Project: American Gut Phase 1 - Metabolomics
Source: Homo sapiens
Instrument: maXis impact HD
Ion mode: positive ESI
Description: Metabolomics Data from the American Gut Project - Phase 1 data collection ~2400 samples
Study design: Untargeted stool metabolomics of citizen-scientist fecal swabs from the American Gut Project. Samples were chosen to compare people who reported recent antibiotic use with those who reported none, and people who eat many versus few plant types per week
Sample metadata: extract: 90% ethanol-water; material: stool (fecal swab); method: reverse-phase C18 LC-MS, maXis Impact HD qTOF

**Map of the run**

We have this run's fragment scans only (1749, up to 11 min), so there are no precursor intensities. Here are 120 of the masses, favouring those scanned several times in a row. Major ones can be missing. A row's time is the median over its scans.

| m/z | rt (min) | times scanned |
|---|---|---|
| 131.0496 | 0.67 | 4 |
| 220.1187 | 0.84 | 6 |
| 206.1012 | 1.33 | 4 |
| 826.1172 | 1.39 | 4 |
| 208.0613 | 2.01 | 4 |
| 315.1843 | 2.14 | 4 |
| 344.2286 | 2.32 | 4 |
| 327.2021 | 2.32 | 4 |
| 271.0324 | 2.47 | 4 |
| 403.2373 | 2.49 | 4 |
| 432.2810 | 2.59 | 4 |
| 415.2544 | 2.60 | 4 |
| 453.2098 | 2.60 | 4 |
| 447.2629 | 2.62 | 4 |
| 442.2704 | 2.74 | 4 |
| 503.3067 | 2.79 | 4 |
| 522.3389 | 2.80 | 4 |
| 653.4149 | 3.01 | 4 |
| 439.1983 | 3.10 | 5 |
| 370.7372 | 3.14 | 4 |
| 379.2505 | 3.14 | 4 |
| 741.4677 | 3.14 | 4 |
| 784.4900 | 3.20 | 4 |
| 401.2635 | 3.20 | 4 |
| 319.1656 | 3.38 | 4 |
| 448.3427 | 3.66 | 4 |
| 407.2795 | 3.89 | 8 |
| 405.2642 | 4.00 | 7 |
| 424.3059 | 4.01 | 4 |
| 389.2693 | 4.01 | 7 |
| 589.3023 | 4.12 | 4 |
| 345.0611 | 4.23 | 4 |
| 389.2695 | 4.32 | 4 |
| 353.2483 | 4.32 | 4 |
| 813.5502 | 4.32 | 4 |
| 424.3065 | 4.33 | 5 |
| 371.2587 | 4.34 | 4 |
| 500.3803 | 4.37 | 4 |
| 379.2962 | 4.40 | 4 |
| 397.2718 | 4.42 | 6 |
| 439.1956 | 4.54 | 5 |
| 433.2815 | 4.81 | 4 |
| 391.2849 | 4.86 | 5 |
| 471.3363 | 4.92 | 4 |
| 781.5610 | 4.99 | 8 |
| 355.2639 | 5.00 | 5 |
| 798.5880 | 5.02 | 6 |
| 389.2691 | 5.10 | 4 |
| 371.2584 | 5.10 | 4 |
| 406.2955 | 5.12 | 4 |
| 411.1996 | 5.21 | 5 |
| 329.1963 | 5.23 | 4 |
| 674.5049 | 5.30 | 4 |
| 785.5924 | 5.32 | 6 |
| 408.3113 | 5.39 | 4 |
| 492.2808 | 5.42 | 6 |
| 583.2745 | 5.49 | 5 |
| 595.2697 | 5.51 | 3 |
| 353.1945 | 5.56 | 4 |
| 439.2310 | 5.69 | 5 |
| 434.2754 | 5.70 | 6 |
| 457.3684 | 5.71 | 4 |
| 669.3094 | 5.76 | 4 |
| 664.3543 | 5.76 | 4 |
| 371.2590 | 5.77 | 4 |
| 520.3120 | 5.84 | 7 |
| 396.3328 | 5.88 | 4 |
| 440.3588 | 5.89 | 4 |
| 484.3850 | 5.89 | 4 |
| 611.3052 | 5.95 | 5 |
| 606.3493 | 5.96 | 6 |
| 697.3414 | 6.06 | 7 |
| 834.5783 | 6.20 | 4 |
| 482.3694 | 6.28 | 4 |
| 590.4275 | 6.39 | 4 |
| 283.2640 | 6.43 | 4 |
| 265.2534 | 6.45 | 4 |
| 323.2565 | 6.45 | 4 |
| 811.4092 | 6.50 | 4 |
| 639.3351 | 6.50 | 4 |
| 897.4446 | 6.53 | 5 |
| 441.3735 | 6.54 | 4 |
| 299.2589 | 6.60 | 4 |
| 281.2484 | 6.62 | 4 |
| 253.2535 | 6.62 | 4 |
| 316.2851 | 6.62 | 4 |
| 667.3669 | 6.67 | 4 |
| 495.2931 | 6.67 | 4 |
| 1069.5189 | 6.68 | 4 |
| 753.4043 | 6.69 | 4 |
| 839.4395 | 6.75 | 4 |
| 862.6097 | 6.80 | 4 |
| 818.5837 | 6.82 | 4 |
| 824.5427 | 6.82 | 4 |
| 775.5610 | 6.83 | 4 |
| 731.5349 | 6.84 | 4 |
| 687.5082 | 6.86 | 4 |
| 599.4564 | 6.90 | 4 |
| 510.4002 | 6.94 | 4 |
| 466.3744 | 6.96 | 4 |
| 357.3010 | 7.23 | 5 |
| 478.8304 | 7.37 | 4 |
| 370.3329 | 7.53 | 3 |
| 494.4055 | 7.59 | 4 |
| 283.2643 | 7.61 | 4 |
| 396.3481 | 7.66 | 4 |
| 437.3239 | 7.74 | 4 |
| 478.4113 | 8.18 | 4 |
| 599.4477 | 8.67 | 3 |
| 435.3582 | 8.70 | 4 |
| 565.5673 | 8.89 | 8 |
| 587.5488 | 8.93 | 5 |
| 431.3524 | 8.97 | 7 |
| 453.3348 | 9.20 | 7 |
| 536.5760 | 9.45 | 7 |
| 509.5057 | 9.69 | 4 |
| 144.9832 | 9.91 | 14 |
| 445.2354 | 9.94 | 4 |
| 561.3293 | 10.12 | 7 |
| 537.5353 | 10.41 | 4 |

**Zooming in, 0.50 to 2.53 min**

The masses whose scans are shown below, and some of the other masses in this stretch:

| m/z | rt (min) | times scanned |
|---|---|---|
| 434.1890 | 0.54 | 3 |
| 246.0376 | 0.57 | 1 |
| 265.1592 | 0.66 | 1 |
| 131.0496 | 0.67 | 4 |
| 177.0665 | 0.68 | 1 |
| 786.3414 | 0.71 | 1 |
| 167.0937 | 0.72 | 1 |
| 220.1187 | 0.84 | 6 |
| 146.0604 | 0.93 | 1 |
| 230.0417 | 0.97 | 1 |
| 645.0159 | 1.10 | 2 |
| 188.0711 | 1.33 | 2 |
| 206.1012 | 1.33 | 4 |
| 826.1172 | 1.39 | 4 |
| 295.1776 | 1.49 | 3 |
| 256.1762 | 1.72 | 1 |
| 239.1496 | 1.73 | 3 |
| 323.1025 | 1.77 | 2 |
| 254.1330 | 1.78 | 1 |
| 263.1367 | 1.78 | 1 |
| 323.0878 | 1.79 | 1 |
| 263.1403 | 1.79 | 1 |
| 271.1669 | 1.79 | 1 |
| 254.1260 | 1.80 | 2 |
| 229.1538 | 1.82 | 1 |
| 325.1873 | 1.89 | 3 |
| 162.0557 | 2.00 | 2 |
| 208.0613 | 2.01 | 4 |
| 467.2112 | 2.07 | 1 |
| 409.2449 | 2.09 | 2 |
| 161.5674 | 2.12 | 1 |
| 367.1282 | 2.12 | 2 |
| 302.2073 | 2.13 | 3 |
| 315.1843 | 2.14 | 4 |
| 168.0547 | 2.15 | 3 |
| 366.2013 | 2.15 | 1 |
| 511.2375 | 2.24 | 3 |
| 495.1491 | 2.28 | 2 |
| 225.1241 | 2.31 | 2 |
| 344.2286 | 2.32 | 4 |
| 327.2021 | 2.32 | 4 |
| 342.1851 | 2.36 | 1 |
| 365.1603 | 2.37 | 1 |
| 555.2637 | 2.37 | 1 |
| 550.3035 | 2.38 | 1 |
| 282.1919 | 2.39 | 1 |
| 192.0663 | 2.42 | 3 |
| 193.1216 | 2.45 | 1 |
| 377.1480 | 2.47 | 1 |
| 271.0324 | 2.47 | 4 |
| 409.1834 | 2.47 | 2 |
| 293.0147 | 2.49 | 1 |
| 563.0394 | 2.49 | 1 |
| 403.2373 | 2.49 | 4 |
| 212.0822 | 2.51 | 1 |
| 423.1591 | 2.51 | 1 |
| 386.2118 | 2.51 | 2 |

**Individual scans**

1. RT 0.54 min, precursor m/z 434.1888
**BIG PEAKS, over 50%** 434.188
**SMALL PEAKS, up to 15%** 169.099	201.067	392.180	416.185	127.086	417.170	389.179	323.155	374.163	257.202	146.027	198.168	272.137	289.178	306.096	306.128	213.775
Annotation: Mass differences fit C2H2O to 392.180, C6H10O5 to 272.137.

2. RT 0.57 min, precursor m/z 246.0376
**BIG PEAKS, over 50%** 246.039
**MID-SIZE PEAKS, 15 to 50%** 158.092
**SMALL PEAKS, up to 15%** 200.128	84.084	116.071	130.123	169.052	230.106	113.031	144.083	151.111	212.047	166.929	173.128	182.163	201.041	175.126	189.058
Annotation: Unassigned.

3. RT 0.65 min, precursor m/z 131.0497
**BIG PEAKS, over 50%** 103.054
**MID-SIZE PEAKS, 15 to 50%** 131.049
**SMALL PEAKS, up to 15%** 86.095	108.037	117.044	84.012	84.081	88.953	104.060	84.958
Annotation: Mass differences fit CO to 103.054. Small ions: 103.054 C8H7+.

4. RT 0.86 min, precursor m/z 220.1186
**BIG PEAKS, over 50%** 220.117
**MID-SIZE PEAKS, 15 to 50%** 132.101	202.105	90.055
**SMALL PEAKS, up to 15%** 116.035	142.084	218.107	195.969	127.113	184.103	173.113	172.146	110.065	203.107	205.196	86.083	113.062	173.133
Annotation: [M+H]+ of C9H17NO5; best candidate, uncertain: pantothenic acid, CC(C)(CO)C(O)C(=O)NCCC(=O)O.

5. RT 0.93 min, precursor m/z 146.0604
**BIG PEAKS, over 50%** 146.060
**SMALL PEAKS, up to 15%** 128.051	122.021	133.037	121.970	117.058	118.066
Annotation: The ion is C9H8NO+.

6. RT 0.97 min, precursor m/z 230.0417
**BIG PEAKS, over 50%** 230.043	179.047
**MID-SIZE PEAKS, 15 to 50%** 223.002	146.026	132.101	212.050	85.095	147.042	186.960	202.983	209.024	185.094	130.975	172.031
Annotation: Ion formula probably C10H9NNaO4+. Another ion of the same compound would help confirm this. Some main peaks are unassigned, so the spectrum may be mixed.

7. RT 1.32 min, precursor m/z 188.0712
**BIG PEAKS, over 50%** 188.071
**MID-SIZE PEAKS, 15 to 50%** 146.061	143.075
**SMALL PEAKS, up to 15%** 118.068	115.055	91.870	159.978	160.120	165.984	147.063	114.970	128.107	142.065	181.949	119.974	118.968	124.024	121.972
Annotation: The ion is C11H10NO2+.

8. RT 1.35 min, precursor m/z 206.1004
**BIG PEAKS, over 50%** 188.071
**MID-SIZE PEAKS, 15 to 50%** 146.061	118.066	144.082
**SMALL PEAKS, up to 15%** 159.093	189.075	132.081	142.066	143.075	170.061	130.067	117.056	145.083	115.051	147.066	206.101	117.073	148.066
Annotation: Small ions: 132.081 C9H10N+, 118.066 C8H8N+.

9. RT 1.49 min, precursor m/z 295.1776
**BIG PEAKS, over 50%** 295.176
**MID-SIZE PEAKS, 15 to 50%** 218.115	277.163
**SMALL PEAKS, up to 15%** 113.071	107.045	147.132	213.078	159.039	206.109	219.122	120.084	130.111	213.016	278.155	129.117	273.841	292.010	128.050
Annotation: Small ions: 128.050 C9H6N+, 113.071 C5H9N2O+.

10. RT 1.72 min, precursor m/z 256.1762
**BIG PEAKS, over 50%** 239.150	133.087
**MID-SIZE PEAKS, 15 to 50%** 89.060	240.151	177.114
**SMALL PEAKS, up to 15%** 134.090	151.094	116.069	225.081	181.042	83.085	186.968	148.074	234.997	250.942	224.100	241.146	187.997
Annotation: Likely pentaethylene glycol, OCCOCCOCCOCCOCCO (C10H22O6, [M+NH4]+). A better scan would help confirm this. (p = 0.81).
Chance of each structure for C10H22O6 [M+NH4]+:
  pentaethylene glycol, OCCOCCOCCOCCOCCO 81%
  other 19%
Assigned peaks:
  83.085: C6H11+
  89.060: C4H9O2+
  239.150: C10H23O6+ (NH3 lost)

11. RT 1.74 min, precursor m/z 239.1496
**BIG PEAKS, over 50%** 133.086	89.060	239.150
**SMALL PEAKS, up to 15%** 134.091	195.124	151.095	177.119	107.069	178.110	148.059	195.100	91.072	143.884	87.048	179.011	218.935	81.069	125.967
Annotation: Appears at about the same time as scan 10, and together they fit one molecule, C10H22O6, as [M+NH4]+ there and [M+H]+ here. Likely pentaethylene glycol, OCCOCCOCCOCCOCCO (C10H22O6, [M+H]+). (p = 0.86). Likely class: Organooxygen compounds. A better scan would help confirm this.
Chance of each structure for C10H22O6 [M+H]+:
  pentaethylene glycol, OCCOCCOCCOCCOCCO 86%
  other 14%
Assigned peaks:
  89.060: C4H9O2+
  133.086: C6H13O3+
  195.124: C8H19O5+ (C2H4O lost)
  239.150: precursor

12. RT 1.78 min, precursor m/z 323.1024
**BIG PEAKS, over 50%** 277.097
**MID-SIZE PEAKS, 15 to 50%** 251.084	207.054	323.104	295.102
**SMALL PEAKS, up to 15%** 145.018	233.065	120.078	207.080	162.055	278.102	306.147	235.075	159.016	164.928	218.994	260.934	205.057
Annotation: Ion formula probably C18H15N2O4+. (p = 0.59).
Assigned peaks:
  162.055: C9H8NO2+
  207.054: C10H9NO4+•
  207.080: C15H11O+
  235.075: C16H11O2+ (C2H4N2O2 lost)
  277.097: C17H13N2O2+ (CH2O2 lost)
  323.104: precursor

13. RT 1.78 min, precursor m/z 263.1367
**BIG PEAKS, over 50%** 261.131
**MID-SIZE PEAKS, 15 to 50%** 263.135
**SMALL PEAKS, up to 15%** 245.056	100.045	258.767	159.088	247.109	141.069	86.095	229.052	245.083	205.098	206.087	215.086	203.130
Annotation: Ion formula probably C12H20N2NaO3+. Another ion of the same compound would help confirm this.

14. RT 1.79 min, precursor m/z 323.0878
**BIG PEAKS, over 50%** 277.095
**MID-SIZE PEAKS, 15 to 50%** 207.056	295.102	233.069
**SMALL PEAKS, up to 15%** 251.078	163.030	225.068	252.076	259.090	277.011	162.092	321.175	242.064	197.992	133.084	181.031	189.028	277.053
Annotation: Tentative formulas, best first: C14H15N2O7+ 0.43.

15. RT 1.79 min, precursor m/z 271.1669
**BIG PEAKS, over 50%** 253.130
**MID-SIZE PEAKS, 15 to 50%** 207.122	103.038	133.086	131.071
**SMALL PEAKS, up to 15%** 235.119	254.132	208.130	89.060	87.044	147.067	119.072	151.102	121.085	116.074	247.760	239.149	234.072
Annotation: Small ions: 131.071 C6H11O3+, 89.060 C4H9O2+, 87.044 C4H7O2+.

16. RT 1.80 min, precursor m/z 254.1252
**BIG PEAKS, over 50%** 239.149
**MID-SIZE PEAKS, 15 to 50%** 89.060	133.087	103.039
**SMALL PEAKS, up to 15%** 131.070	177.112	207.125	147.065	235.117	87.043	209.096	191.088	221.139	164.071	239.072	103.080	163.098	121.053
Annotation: Ion formula probably C9H20NO7+. This spectrum alone may not be enough to confirm it. (p = 0.54).
Assigned peaks:
  89.060: C4H9O2+
  103.039: C4H7O3+
  131.070: C6H11O3+
  133.087: C6H13O3+
  147.065: C6H11O4+
  177.112: C8H17O4+ (CH3NO3 lost)

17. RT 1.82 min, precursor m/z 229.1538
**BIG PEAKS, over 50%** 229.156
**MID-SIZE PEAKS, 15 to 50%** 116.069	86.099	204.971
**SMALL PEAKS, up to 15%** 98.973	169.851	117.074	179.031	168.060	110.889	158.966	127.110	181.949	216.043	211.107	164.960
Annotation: The ion is C11H21N2O3+. A better scan would help confirm this.

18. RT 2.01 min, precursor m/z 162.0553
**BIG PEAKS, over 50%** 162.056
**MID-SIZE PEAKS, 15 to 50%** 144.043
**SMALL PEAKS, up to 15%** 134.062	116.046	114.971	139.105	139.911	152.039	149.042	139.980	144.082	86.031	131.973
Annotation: The ion is C9H8NO2+. A better scan would help confirm this.

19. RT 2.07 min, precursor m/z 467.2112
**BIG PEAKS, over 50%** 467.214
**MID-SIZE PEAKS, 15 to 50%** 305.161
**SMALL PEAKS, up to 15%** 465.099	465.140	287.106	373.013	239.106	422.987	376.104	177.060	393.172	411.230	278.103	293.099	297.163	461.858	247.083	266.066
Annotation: Ion formula probably C18H36NaO12+. Another ion of the same compound would help confirm this.

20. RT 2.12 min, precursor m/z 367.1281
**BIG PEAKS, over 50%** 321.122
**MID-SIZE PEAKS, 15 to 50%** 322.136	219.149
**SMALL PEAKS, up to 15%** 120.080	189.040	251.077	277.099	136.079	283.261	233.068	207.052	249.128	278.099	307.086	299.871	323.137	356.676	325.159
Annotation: Ion formula probably C20H19N2O5+. A better scan would help confirm this. (p = 0.82).
Assigned peaks:
  120.080: C8H10N+
  249.128: C18H17O+
  277.099: C17H13N2O2+ (C3H6O3 lost)
  321.122: C19H17N2O3+ (CH2O2 lost)

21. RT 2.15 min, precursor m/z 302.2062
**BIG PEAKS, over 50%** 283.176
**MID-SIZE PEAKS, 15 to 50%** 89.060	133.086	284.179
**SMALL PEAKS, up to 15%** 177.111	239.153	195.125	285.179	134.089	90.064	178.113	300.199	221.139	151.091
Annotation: Probably not a sample metabolite as such: magnesium adduct ion, MgC16H31O2Na+. (p = 0.53)

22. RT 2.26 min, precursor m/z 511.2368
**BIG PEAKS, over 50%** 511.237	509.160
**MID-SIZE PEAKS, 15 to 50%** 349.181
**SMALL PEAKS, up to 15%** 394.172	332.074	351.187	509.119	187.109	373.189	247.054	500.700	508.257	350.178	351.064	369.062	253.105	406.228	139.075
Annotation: Ion formula probably C20H40NaO13+. Another ion of the same compound would help confirm this.

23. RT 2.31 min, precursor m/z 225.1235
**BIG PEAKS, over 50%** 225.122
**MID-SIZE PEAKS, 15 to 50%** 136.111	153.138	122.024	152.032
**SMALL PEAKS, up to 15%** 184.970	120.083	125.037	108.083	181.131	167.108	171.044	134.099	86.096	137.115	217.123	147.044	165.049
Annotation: The ion is C11H17N2O3+. A better scan would help confirm this.

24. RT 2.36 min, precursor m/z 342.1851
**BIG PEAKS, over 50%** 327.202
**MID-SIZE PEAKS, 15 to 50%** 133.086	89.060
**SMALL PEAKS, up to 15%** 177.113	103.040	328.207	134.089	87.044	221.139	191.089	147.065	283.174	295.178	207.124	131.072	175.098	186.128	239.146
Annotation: Probably not a sample metabolite as such: magnesium adduct ion, MgC18H28N3S+. (p = 0.64)

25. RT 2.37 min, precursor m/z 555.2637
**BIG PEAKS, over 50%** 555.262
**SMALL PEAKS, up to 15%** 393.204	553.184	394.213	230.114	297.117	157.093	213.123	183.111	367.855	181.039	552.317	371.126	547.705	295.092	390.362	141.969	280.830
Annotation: Ion formula probably C22H44NaO14+. Another ion of the same compound would help confirm this.

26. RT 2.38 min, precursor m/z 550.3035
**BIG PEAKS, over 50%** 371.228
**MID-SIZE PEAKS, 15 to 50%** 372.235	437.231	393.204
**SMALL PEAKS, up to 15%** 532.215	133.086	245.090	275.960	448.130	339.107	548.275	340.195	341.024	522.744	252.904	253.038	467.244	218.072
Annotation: Ion formula probably C22H48NO14+. A better scan would help confirm this.

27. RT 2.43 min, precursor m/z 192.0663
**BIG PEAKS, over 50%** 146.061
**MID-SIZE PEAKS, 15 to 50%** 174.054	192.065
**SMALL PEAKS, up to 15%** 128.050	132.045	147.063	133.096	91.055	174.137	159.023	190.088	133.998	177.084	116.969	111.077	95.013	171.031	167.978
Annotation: Likely (2-oxo-2,3-dihydro-1H-indol-3-yl)acetic acid, O=C(O)CC1C(O)=Nc2ccccc21 (C10H9NO3, [M+H]+). (p = 0.78). Likely class: Indoles and derivatives.
Chance of each structure for C10H9NO3 [M+H]+:
  (2-oxo-2,3-dihydro-1H-indol-3-yl)acetic acid, O=C(O)CC1C(O)=Nc2ccccc21 78%
  4-hydroxy-1,2-dihydroquinoline-2-carboxylic acid, O=C(O)C1C=C(O)c2ccccc2N1 3%
  other 19%
Assigned peaks:
  128.050: C9H6N+ (CH2O2 + H2O lost)
  132.045: C8H6NO+ (C2H4O2 lost)
  146.061: C9H8NO+ (CH2O2 lost)
  174.054: C10H8NO2+ (H2O lost)
  192.065: precursor

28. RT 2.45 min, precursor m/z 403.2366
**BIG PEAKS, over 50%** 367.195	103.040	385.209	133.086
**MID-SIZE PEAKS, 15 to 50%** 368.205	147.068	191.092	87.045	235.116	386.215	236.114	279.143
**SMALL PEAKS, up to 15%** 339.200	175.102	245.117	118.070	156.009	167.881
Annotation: Likely metal adduct ion. (p = 0.55)

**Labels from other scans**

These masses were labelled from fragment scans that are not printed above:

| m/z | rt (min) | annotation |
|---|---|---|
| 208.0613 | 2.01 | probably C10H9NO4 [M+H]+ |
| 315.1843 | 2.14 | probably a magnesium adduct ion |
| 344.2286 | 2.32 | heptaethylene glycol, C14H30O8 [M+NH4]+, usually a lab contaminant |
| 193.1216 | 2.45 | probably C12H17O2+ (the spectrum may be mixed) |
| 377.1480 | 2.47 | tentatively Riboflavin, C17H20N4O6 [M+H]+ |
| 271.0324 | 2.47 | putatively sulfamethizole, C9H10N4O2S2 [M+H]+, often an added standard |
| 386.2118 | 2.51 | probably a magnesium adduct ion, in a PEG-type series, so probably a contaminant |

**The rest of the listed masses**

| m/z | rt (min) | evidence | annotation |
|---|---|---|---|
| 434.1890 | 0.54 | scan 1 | no label |
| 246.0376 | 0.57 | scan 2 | no label |
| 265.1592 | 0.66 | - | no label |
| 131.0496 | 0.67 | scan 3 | no label |
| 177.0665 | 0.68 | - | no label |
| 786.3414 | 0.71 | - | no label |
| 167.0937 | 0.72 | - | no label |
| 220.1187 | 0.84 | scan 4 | tentatively pantothenic acid, C9H17NO5 [M+H]+ |
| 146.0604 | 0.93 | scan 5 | probably C9H8NO+ |
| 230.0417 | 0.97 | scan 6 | tentatively C10H9NNaO4+ (the spectrum may be mixed) |
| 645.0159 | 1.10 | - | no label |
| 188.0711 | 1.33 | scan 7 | probably C11H10NO2+ |
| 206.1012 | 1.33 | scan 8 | no label |
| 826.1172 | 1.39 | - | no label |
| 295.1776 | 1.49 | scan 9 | no label |
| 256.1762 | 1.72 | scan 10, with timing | probably [M+NH4]+ of the molecule that gives 239.1496 (likely pentaethylene glycol), usually a lab contaminant |
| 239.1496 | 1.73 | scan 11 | likely pentaethylene glycol, C10H22O6 [M+H]+, usually a lab contaminant |
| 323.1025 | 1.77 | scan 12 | tentatively C18H15N2O4+ |
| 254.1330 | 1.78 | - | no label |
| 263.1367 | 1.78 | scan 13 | tentatively C12H20N2NaO3+ |
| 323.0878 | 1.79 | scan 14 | no label |
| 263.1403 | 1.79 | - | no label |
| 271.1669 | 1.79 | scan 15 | no label |
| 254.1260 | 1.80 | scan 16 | tentatively C9H20NO7+ |
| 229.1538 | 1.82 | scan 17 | probably C11H21N2O3+ |
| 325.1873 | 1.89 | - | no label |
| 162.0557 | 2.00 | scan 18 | probably C9H8NO2+ |
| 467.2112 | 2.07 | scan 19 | tentatively C18H36NaO12+ |
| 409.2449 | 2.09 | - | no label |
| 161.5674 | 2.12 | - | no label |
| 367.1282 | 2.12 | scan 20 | tentatively C20H19N2O5+ |
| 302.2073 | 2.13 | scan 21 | probably a magnesium adduct ion |
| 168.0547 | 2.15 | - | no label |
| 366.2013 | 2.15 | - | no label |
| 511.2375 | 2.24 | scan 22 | tentatively C20H40NaO13+ |
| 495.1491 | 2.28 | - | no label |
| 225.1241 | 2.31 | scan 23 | probably C11H17N2O3+ |
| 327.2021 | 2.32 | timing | probably [M+H]+ of the molecule that gives 344.2286 (heptaethylene glycol), usually a lab contaminant |
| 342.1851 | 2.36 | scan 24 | probably a magnesium adduct ion, in a PEG-type series, so probably a contaminant |
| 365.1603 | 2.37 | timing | probably [M+K]+ of the molecule that gives 344.2286 (heptaethylene glycol), usually a lab contaminant |
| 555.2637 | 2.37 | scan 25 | tentatively C22H44NaO14+ |
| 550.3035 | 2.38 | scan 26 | tentatively C22H48NO14+ |
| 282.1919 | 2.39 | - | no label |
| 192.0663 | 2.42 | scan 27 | likely (2-oxo-2,3-dihydro-1H-indol-3-yl)acetic acid, C10H9NO3 [M+H]+ |
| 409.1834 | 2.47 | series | probably a PEG-type polymer or detergent, in a series with steps of C2H4O |
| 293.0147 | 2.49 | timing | probably [M+Na]+ of the molecule that gives 271.0324 (putatively sulfamethizole), often an added standard |
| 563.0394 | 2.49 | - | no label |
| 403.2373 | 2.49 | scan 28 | probably a metal adduct ion |
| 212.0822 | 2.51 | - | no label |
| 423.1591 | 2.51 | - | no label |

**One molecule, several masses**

- At 1.73 min, 2 masses probably come from one molecule, likely pentaethylene glycol (C10H22O6), usually a lab contaminant: 239.1496 [M+H]+ and 256.1762 [M+NH4]+.
- At 2.32 min, 3 masses probably come from one molecule, heptaethylene glycol (C14H30O8), usually a lab contaminant: 344.2286 [M+NH4]+, 327.2021 [M+H]+ and 365.1603 [M+K]+.
- At 2.47 min, 2 masses probably come from one molecule, putatively sulfamethizole (C9H10N4O2S2), often an added standard: 271.0324 [M+H]+ and 293.0147 [M+Na]+.